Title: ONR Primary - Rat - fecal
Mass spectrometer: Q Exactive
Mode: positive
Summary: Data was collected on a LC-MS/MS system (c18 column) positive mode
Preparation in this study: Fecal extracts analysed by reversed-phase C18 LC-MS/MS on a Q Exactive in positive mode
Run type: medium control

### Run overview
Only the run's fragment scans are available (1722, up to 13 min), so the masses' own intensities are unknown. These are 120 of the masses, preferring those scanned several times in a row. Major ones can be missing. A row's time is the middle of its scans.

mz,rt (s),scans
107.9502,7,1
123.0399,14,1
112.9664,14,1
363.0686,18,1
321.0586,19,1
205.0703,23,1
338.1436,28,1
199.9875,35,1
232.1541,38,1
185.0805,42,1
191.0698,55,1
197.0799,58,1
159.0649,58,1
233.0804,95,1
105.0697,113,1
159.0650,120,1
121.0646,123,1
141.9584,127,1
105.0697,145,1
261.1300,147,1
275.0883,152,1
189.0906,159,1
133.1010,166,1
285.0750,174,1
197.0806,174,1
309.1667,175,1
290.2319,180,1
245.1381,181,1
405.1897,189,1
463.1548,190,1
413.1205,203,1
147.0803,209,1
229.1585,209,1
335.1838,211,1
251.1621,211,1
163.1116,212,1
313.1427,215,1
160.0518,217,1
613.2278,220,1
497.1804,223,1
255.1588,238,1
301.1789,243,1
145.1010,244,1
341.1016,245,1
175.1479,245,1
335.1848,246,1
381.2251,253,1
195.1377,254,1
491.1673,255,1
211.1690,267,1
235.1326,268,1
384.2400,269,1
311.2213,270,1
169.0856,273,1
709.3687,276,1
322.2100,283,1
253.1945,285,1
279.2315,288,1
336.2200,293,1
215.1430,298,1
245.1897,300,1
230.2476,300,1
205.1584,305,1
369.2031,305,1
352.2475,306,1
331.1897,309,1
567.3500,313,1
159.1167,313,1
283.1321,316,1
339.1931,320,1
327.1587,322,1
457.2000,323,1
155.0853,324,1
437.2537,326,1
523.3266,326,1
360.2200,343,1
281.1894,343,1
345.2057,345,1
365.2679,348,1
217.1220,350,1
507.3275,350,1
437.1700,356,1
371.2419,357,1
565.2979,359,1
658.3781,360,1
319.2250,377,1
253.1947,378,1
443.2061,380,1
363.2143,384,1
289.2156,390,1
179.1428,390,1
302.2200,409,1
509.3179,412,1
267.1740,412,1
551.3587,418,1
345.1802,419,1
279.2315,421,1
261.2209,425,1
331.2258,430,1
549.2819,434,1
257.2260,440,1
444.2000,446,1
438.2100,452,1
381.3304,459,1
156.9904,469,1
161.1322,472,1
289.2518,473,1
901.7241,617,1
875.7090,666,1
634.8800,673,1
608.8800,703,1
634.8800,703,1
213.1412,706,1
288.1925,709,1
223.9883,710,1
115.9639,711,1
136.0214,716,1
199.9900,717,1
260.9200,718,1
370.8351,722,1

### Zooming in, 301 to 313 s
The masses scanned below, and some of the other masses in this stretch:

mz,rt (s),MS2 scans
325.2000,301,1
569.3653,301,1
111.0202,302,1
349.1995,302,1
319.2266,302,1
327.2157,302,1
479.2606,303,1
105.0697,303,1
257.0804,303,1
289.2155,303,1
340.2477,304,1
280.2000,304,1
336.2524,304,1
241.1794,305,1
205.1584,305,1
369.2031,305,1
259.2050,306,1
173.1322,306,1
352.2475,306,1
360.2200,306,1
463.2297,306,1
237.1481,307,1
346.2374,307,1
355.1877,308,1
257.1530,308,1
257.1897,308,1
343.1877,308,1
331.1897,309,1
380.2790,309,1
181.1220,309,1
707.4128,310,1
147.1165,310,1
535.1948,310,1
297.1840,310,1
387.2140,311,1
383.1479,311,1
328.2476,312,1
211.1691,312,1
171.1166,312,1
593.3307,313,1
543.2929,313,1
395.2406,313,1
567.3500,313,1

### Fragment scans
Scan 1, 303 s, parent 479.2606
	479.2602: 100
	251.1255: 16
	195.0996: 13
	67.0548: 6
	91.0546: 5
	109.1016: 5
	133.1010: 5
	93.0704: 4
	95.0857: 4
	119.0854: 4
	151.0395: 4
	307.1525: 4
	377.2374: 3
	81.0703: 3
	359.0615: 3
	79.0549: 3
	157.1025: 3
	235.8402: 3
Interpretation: Ion formula probably C24H40NaO8+.
Peak assignments: 479.2602 C24H40NaO8+ (precursor) | 307.1525 C15H24NaO5+ | 251.1255 C12H20NaO4+ | 195.0996 C9H16NaO3+ | 151.0395 C8H7O3+ | 133.1010 C10H13+ | 119.0854 C9H11+ | 109.1016 C8H13+ | 95.0857 C7H11+ | 93.0704 C7H9+ | 91.0546 C7H7+ | 81.0703 C6H9+ | 79.0549 C6H7+ | 67.0548 C5H7+

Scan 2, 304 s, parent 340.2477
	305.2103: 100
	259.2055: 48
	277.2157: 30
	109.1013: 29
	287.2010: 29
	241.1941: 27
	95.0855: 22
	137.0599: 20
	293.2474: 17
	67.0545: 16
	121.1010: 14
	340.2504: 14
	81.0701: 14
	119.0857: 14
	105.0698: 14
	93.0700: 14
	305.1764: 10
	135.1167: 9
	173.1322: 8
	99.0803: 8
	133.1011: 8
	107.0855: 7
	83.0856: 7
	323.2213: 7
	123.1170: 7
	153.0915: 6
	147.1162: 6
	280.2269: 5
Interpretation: Ion C19H34NO4+, likely [M+NH4]+ of C19H30O4; structure open.
Peak assignments: 340.2504 C19H34NO4+ (precursor) | 323.2213 C19H31O4+ | 305.2103 C19H29O3+ | 287.2010 C19H27O2+ | 280.2269 C17H30NO2+ | 277.2157 C18H29O2+ | 259.2055 C18H27O+ | 241.1941 C18H25+ | 173.1322 C13H17+ | 153.0915 C9H13O2+ | 147.1162 C11H15+ | 137.0599 C8H9O2+ | 135.1167 C10H15+ | 133.1011 C10H13+ | 123.1170 C9H15+ | 121.1010 C9H13+ | 119.0857 C9H11+ | 109.1013 C8H13+ | 107.0855 C8H11+ | 105.0698 C8H9+ | 99.0803 C6H11O+ | 95.0855 C7H11+ | 93.0700 C7H9+ | 83.0856 C6H11+ | 81.0701 C6H9+ | 67.0545 C5H7+

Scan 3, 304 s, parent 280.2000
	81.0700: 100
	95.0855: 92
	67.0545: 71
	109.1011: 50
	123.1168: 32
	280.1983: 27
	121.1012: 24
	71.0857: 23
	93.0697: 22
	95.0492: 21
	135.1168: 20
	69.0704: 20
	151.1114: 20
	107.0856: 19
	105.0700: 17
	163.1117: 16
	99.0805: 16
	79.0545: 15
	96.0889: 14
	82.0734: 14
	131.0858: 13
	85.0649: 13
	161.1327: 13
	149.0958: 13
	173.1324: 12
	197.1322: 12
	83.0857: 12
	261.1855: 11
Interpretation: Low-mass fragments fit 173.1324 C13H17+, 163.1117 C11H15O+, 151.1114 C10H15O+, 149.0958 C10H13O+, 135.1168 C10H15+, 123.1168 C9H15+, 121.1012 C9H13+, 109.1011 C8H13+, 99.0805 C6H11O+, 95.0855 C7H11+, 95.0492 C6H7O+, 93.0697 C7H9+, 85.0649 C5H9O+, 83.0857 C6H11+, 81.0700 C6H9+, 79.0545 C6H7+, 71.0857 C5H11+, 69.0704 C5H9+, 67.0545 C5H7+.

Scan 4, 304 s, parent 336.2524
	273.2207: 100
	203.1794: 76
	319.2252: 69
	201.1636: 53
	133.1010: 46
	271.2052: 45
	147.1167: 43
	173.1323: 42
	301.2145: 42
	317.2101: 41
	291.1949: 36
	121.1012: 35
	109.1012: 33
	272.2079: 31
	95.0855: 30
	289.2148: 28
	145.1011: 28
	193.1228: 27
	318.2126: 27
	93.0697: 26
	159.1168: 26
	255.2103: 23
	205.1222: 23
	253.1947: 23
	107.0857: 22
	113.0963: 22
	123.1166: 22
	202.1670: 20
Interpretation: Ion formula C20H34NO3+; adduct and structure open.
Peak assignments: 291.1949 C18H27O3+ | 273.2207 C19H29O+ | 271.2052 C19H27O+ | 255.2103 C19H27+ | 253.1947 C19H25+ | 205.1222 C13H17O2+ | 203.1794 C15H23+ | 201.1636 C15H21+ | 193.1228 C12H17O2+ | 173.1323 C13H17+ | 159.1168 C12H15+ | 147.1167 C11H15+ | 145.1011 C11H13+ | 133.1010 C10H13+ | 123.1166 C9H15+ | 121.1012 C9H13+ | 113.0963 C7H13O+ | 109.1012 C8H13+ | 107.0857 C8H11+ | 95.0855 C7H11+ | 93.0697 C7H9+

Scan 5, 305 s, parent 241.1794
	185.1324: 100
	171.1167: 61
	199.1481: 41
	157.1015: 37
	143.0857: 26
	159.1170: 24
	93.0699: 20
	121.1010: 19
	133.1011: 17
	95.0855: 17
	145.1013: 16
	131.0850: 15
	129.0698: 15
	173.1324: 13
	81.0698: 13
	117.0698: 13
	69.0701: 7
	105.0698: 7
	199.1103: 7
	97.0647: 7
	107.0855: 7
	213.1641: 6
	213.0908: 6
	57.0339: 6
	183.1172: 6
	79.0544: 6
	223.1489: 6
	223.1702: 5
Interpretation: Ion formula probably C14H25O3+.
Peak assignments: 173.1324 C13H17+ | 171.1167 C13H15+ | 159.1170 C12H15+ | 157.1015 C12H13+ | 145.1013 C11H13+ | 143.0857 C11H11+ | 131.0850 C10H11+ | 129.0698 C10H9+ | 121.1010 C9H13+ | 117.0698 C9H9+ | 107.0855 C8H11+ | 105.0698 C8H9+ | 97.0647 C6H9O+ | 95.0855 C7H11+ | 93.0699 C7H9+ | 81.0698 C6H9+ | 79.0544 C6H7+ | 69.0701 C5H9+ | 57.0339 C3H5O+

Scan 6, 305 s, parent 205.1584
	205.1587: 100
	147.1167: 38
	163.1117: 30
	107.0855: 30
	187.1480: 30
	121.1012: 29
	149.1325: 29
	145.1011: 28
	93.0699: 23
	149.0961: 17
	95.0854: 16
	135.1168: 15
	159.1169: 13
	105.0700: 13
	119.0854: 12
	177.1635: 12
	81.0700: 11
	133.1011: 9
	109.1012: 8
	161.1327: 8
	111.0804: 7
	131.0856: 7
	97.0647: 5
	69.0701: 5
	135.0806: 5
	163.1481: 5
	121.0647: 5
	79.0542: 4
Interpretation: Ion formula C14H21O+; adduct and structure open.
Peak assignments: 205.1587 C14H21O+ (precursor) | 187.1480 C14H19+ | 177.1635 C13H21+ | 163.1481 C12H19+ | 163.1117 C11H15O+ | 161.1327 C12H17+ | 159.1169 C12H15+ | 149.1325 C11H17+ | 149.0961 C10H13O+ | 147.1167 C11H15+ | 145.1011 C11H13+ | 135.1168 C10H15+ | 135.0806 C9H11O+ | 133.1011 C10H13+ | 131.0856 C10H11+ | 121.1012 C9H13+ | 121.0647 C8H9O+ | 119.0854 C9H11+ | 111.0804 C7H11O+ | 109.1012 C8H13+ | 107.0855 C8H11+ | 105.0700 C8H9+ | 97.0647 C6H9O+ | 95.0854 C7H11+ | 93.0699 C7H9+ | 81.0700 C6H9+ | 79.0542 C6H7+ | 69.0701 C5H9+

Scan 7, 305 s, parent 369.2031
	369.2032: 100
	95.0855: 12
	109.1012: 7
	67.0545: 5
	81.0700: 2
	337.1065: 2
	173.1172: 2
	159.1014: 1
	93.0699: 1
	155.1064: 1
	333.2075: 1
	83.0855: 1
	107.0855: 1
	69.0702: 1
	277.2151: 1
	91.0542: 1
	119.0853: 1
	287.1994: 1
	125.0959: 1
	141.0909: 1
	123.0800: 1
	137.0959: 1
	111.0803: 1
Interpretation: Ion formula probably C21H30NaO4+. This scan alone may not settle the call.
Peak assignments: 369.2032 C21H30NaO4+ (precursor) | 173.1172 C9H17O3+ | 159.1014 C8H15O3+ | 155.1064 C9H15O2+ | 141.0909 C8H13O2+ | 137.0959 C9H13O+ | 125.0959 C8H13O+ | 123.0800 C8H11O+ | 119.0853 C9H11+ | 111.0803 C7H11O+ | 109.1012 C8H13+ | 107.0855 C8H11+ | 95.0855 C7H11+ | 93.0699 C7H9+ | 91.0542 C7H7+ | 83.0855 C6H11+ | 81.0700 C6H9+ | 69.0702 C5H9+ | 67.0545 C5H7+

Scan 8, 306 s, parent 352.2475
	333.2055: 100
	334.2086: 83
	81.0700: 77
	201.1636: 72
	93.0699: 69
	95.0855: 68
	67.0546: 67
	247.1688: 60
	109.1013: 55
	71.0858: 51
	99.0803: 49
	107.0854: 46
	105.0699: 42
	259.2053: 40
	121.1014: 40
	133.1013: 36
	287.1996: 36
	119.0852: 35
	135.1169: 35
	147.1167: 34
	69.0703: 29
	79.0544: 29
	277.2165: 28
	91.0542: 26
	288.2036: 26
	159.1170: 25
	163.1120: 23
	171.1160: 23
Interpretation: Ion C20H34NO4+, likely [M+NH4]+ of C20H30O4; structure open.
Peak assignments: 287.1996 C19H27O2+ | 277.2165 C18H29O2+ | 259.2053 C18H27O+ | 247.1688 C16H23O2+ | 201.1636 C15H21+ | 171.1160 C13H15+ | 163.1120 C11H15O+ | 159.1170 C12H15+ | 147.1167 C11H15+ | 135.1169 C10H15+ | 133.1013 C10H13+ | 121.1014 C9H13+ | 119.0852 C9H11+ | 109.1013 C8H13+ | 107.0854 C8H11+ | 105.0699 C8H9+ | 99.0803 C6H11O+ | 95.0855 C7H11+ | 93.0699 C7H9+ | 91.0542 C7H7+ | 81.0700 C6H9+ | 79.0544 C6H7+ | 71.0858 C5H11+ | 69.0703 C5H9+ | 67.0546 C5H7+

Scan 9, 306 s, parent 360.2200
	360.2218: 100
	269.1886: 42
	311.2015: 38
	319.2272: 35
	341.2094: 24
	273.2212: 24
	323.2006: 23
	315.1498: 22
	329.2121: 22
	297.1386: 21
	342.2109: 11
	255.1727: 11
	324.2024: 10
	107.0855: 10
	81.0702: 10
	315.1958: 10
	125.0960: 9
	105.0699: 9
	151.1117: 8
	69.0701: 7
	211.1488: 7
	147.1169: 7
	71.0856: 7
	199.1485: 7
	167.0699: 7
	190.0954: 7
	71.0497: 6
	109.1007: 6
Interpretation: Low-mass fragments fit 151.1117 C10H15O+, 147.1169 C11H15+, 125.0960 C8H13O+, 109.1007 C8H13+, 107.0855 C8H11+, 105.0699 C8H9+, 81.0702 C6H9+, 71.0856 C5H11+, 71.0497 C4H7O+, 69.0701 C5H9+.

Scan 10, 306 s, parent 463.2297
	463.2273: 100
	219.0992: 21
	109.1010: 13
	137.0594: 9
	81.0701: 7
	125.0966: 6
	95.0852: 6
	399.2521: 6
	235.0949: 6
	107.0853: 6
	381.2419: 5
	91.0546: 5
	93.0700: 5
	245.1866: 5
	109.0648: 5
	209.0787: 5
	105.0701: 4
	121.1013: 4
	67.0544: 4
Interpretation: Low-mass fragments fit 125.0966 C8H13O+, 121.1013 C9H13+, 109.1010 C8H13+, 109.0648 C7H9O+, 107.0853 C8H11+, 105.0701 C8H9+, 95.0852 C7H11+, 93.0700 C7H9+, 91.0546 C7H7+, 81.0701 C6H9+, 67.0544 C5H7+. Commonly read as 91.0546 (benzyl or tropylium), though other structures fit.

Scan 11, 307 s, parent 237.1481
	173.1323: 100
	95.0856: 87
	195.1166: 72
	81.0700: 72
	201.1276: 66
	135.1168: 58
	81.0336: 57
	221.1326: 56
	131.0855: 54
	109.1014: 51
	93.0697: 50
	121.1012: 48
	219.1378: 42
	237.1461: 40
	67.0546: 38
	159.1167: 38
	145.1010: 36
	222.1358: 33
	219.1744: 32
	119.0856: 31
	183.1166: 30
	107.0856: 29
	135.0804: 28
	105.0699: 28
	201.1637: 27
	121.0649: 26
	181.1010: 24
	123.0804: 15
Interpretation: Ion C14H21O3+, likely [M+H]+ of C14H20O3; structure open.
Peak assignments: 237.1461 C14H21O3+ (precursor) | 219.1378 C14H19O2+ | 201.1276 C14H17O+ | 183.1166 C14H15+ | 173.1323 C13H17+ | 159.1167 C12H15+ | 145.1010 C11H13+ | 135.1168 C10H15+ | 135.0804 C9H11O+ | 131.0855 C10H11+ | 123.0804 C8H11O+ | 121.1012 C9H13+ | 121.0649 C8H9O+ | 119.0856 C9H11+ | 109.1014 C8H13+ | 107.0856 C8H11+ | 105.0699 C8H9+ | 95.0856 C7H11+ | 93.0697 C7H9+ | 81.0700 C6H9+ | 81.0336 C5H5O+ | 67.0546 C5H7+

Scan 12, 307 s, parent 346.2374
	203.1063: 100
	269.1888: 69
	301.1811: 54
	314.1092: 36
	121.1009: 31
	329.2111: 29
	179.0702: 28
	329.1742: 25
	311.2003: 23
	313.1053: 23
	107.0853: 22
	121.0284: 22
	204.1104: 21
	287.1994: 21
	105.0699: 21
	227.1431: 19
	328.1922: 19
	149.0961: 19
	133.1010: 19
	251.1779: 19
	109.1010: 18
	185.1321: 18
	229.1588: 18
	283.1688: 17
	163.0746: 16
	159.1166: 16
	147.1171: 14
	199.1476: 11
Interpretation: Ion C21H32NO3+, likely [M+NH4]+ of C21H28O3; structure open.
Peak assignments: 329.2111 C21H29O3+ | 311.2003 C21H27O2+ | 283.1688 C19H23O2+ | 229.1588 C16H21O+ | 227.1431 C16H19O+ | 203.1063 C13H15O2+ | 199.1476 C15H19+ | 185.1321 C14H17+ | 179.0702 C10H11O3+ | 163.0746 C10H11O2+ | 159.1166 C12H15+ | 149.0961 C10H13O+ | 147.1171 C11H15+ | 133.1010 C10H13+ | 121.1009 C9H13+ | 121.0284 C7H5O2+ | 109.1010 C8H13+ | 107.0853 C8H11+ | 105.0699 C8H9+
Candidates for C21H28O3 [M+NH4]+, with the chance of each: 0.33 methyl 7-oxodehydroabietate, COC(=O)C1(C)CCCC2(C)c3ccc(C(C)C)cc3C(=O)CC12 | 0.67 not listed

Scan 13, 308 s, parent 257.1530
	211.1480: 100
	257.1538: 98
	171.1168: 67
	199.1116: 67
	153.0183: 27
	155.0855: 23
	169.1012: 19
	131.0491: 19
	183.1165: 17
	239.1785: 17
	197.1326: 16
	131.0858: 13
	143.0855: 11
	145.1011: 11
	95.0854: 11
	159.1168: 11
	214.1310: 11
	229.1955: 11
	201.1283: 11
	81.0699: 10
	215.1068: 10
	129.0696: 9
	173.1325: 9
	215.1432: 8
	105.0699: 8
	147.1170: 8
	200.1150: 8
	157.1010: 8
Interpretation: Ion formula C17H21O2+; adduct and structure open.
Peak assignments: 257.1538 C17H21O2+ (precursor) | 215.1432 C15H19O+ | 215.1068 C14H15O2+ | 211.1480 C16H19+ | 201.1283 C14H17O+ | 199.1116 C14H15O+ | 197.1326 C15H17+ | 183.1165 C14H15+ | 173.1325 C13H17+ | 171.1168 C13H15+ | 169.1012 C13H13+ | 159.1168 C12H15+ | 157.1010 C12H13+ | 155.0855 C12H11+ | 147.1170 C11H15+ | 145.1011 C11H13+ | 143.0855 C11H11+ | 131.0858 C10H11+ | 131.0491 C9H7O+ | 129.0696 C10H9+ | 105.0699 C8H9+ | 95.0854 C7H11+ | 81.0699 C6H9+

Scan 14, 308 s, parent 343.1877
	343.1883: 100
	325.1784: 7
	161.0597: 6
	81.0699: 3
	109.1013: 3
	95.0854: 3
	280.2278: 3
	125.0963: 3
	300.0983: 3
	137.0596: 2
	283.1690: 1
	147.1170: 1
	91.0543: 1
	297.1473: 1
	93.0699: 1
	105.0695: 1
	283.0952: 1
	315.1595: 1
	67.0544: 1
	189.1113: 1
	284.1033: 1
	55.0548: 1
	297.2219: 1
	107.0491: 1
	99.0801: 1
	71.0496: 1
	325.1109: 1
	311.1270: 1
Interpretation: Ion formula probably C19H28NaO4+.
Peak assignments: 343.1883 C19H28NaO4+ (precursor) | 325.1784 C19H26NaO3+ | 283.1690 C19H23O2+ | 189.1113 C9H17O4+ | 161.0597 C10H9O2+ | 147.1170 C11H15+ | 137.0596 C8H9O2+ | 125.0963 C8H13O+ | 109.1013 C8H13+ | 107.0491 C7H7O+ | 105.0695 C8H9+ | 99.0801 C6H11O+ | 95.0854 C7H11+ | 93.0699 C7H9+ | 91.0543 C7H7+ | 81.0699 C6H9+ | 71.0496 C4H7O+ | 67.0544 C5H7+ | 55.0548 C4H7+

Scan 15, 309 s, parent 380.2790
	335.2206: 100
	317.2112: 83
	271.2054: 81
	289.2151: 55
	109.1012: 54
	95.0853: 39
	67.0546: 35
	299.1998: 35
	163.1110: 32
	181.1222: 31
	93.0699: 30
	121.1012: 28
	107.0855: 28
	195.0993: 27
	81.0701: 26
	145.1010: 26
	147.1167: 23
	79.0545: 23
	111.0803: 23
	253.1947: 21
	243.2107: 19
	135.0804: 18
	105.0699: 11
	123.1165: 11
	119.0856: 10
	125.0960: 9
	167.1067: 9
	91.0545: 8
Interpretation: Ion formula C22H38NO4+; adduct and structure open.
Peak assignments: 335.2206 C20H31O4+ | 317.2112 C20H29O3+ | 299.1998 C20H27O2+ | 289.2151 C19H29O2+ | 271.2054 C19H27O+ | 253.1947 C19H25+ | 243.2107 C18H27+ | 181.1222 C11H17O2+ | 167.1067 C10H15O2+ | 163.1110 C11H15O+ | 147.1167 C11H15+ | 145.1010 C11H13+ | 135.0804 C9H11O+ | 125.0960 C8H13O+ | 123.1165 C9H15+ | 121.1012 C9H13+ | 119.0856 C9H11+ | 111.0803 C7H11O+ | 109.1012 C8H13+ | 107.0855 C8H11+ | 105.0699 C8H9+ | 95.0853 C7H11+ | 93.0699 C7H9+ | 91.0545 C7H7+ | 81.0701 C6H9+ | 79.0545 C6H7+ | 67.0546 C5H7+

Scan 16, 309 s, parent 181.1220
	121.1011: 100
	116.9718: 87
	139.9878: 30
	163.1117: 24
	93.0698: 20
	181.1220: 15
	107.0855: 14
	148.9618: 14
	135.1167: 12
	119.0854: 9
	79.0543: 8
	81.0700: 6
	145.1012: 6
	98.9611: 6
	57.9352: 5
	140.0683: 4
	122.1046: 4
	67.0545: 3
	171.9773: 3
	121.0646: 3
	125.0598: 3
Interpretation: Ion C11H17O2+, likely [M+H]+ of C11H16O2; structure open.
Peak assignments: 181.1220 C11H17O2+ (precursor) | 163.1117 C11H15O+ | 145.1012 C11H13+ | 135.1167 C10H15+ | 121.1011 C9H13+ | 119.0854 C9H11+ | 107.0855 C8H11+ | 93.0698 C7H9+ | 81.0700 C6H9+ | 79.0543 C6H7+

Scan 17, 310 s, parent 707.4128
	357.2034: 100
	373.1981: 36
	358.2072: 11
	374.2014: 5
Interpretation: Ion formula probably C40H60NaO9+.
Peak assignments: 373.1981 C20H30NaO5+ | 357.2034 C20H30NaO4+

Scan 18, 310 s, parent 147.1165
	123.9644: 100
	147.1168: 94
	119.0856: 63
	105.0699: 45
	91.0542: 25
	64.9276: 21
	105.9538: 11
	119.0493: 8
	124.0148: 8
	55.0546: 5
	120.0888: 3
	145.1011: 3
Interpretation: Ion formula probably C11H15+.
Peak assignments: 147.1168 C11H15+ (precursor) | 119.0856 C9H11+ | 105.0699 C8H9+ | 91.0542 C7H7+ | 55.0546 C4H7+

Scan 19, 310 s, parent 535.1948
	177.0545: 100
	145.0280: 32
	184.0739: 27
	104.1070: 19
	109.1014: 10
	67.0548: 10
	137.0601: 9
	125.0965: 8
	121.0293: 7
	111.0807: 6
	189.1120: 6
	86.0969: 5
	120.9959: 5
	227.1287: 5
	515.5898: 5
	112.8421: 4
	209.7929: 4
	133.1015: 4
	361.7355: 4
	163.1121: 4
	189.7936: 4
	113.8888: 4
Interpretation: Low-mass fragments fit 137.0601 C8H9O2+, 125.0965 C8H13O+, 111.0807 C7H11O+, 109.1014 C8H13+, 104.1070 C5H14NO+, 86.0969 C5H12N+. Commonly read as 104.1070 (choline), though other structures fit.

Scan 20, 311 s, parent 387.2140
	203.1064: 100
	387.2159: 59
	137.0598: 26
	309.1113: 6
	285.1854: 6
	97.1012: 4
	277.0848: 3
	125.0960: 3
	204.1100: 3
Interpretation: Ion formula probably C21H32NaO5+. This ion alone may not settle the call.
Peak assignments: 387.2159 C21H32NaO5+ (precursor) | 285.1854 C19H25O2+ | 203.1064 C13H15O2+ | 137.0598 C8H9O2+

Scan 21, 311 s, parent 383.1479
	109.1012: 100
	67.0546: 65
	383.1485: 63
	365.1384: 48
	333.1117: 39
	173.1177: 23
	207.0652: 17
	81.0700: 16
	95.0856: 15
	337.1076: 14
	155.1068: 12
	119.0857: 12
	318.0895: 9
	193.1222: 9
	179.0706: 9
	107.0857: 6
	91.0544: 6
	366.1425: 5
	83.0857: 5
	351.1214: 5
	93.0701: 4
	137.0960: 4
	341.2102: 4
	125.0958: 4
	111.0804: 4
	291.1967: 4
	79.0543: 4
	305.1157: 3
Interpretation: Ion formula probably C22H23O6+.
Peak assignments: 383.1485 C22H23O6+ (precursor) | 365.1384 C22H21O5+ | 337.1076 C20H17O5+ | 333.1117 C21H17O4+ | 207.0652 C11H11O4+ | 193.1222 C12H17O2+ | 179.0706 C10H11O3+ | 155.1068 C9H15O2+ | 137.0960 C9H13O+ | 119.0857 C9H11+ | 109.1012 C8H13+ | 107.0857 C8H11+ | 95.0856 C7H11+ | 93.0701 C7H9+ | 91.0544 C7H7+ | 83.0857 C6H11+ | 81.0700 C6H9+ | 67.0546 C5H7+

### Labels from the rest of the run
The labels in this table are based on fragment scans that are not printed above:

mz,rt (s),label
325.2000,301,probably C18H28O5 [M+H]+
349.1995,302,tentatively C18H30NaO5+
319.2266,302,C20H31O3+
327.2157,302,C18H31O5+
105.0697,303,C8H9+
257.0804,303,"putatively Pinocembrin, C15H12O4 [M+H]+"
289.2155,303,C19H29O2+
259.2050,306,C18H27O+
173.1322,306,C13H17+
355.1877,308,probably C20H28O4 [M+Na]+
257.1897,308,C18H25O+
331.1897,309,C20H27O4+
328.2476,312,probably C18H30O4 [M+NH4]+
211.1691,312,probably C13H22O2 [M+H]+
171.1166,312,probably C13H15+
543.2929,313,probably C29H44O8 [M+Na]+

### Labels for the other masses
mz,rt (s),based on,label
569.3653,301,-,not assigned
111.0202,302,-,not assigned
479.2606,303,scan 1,tentatively C24H40NaO8+
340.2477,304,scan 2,probably C19H30O4 [M+NH4]+
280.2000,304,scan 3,not assigned
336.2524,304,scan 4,C20H34NO3+
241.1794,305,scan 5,tentatively C14H25O3+
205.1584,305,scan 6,C14H21O+
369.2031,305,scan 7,tentatively C21H30NaO4+
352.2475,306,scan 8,probably C20H30O4 [M+NH4]+
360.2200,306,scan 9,not assigned
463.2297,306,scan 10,not assigned
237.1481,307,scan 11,probably C14H20O3 [M+H]+
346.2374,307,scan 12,probably C21H28O3 [M+NH4]+
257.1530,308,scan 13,C17H21O2+
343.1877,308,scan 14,tentatively C19H28NaO4+
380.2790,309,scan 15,C22H38NO4+
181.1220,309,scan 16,probably C11H16O2 [M+H]+
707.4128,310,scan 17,tentatively C40H60NaO9+
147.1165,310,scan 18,tentatively C11H15+
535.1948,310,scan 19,not assigned
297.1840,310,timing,probably [M+H-2H2O]+ of the molecule that gives 355.1877 (C20H28O4)
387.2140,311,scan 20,tentatively C21H32NaO5+
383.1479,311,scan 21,tentatively C22H23O6+
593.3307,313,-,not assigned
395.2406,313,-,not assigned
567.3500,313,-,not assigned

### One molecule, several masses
- At 308 s, 2 masses probably come from one molecule, C20H28O4: 355.1877 [M+Na]+ and 297.1840 [M+H-2H2O]+.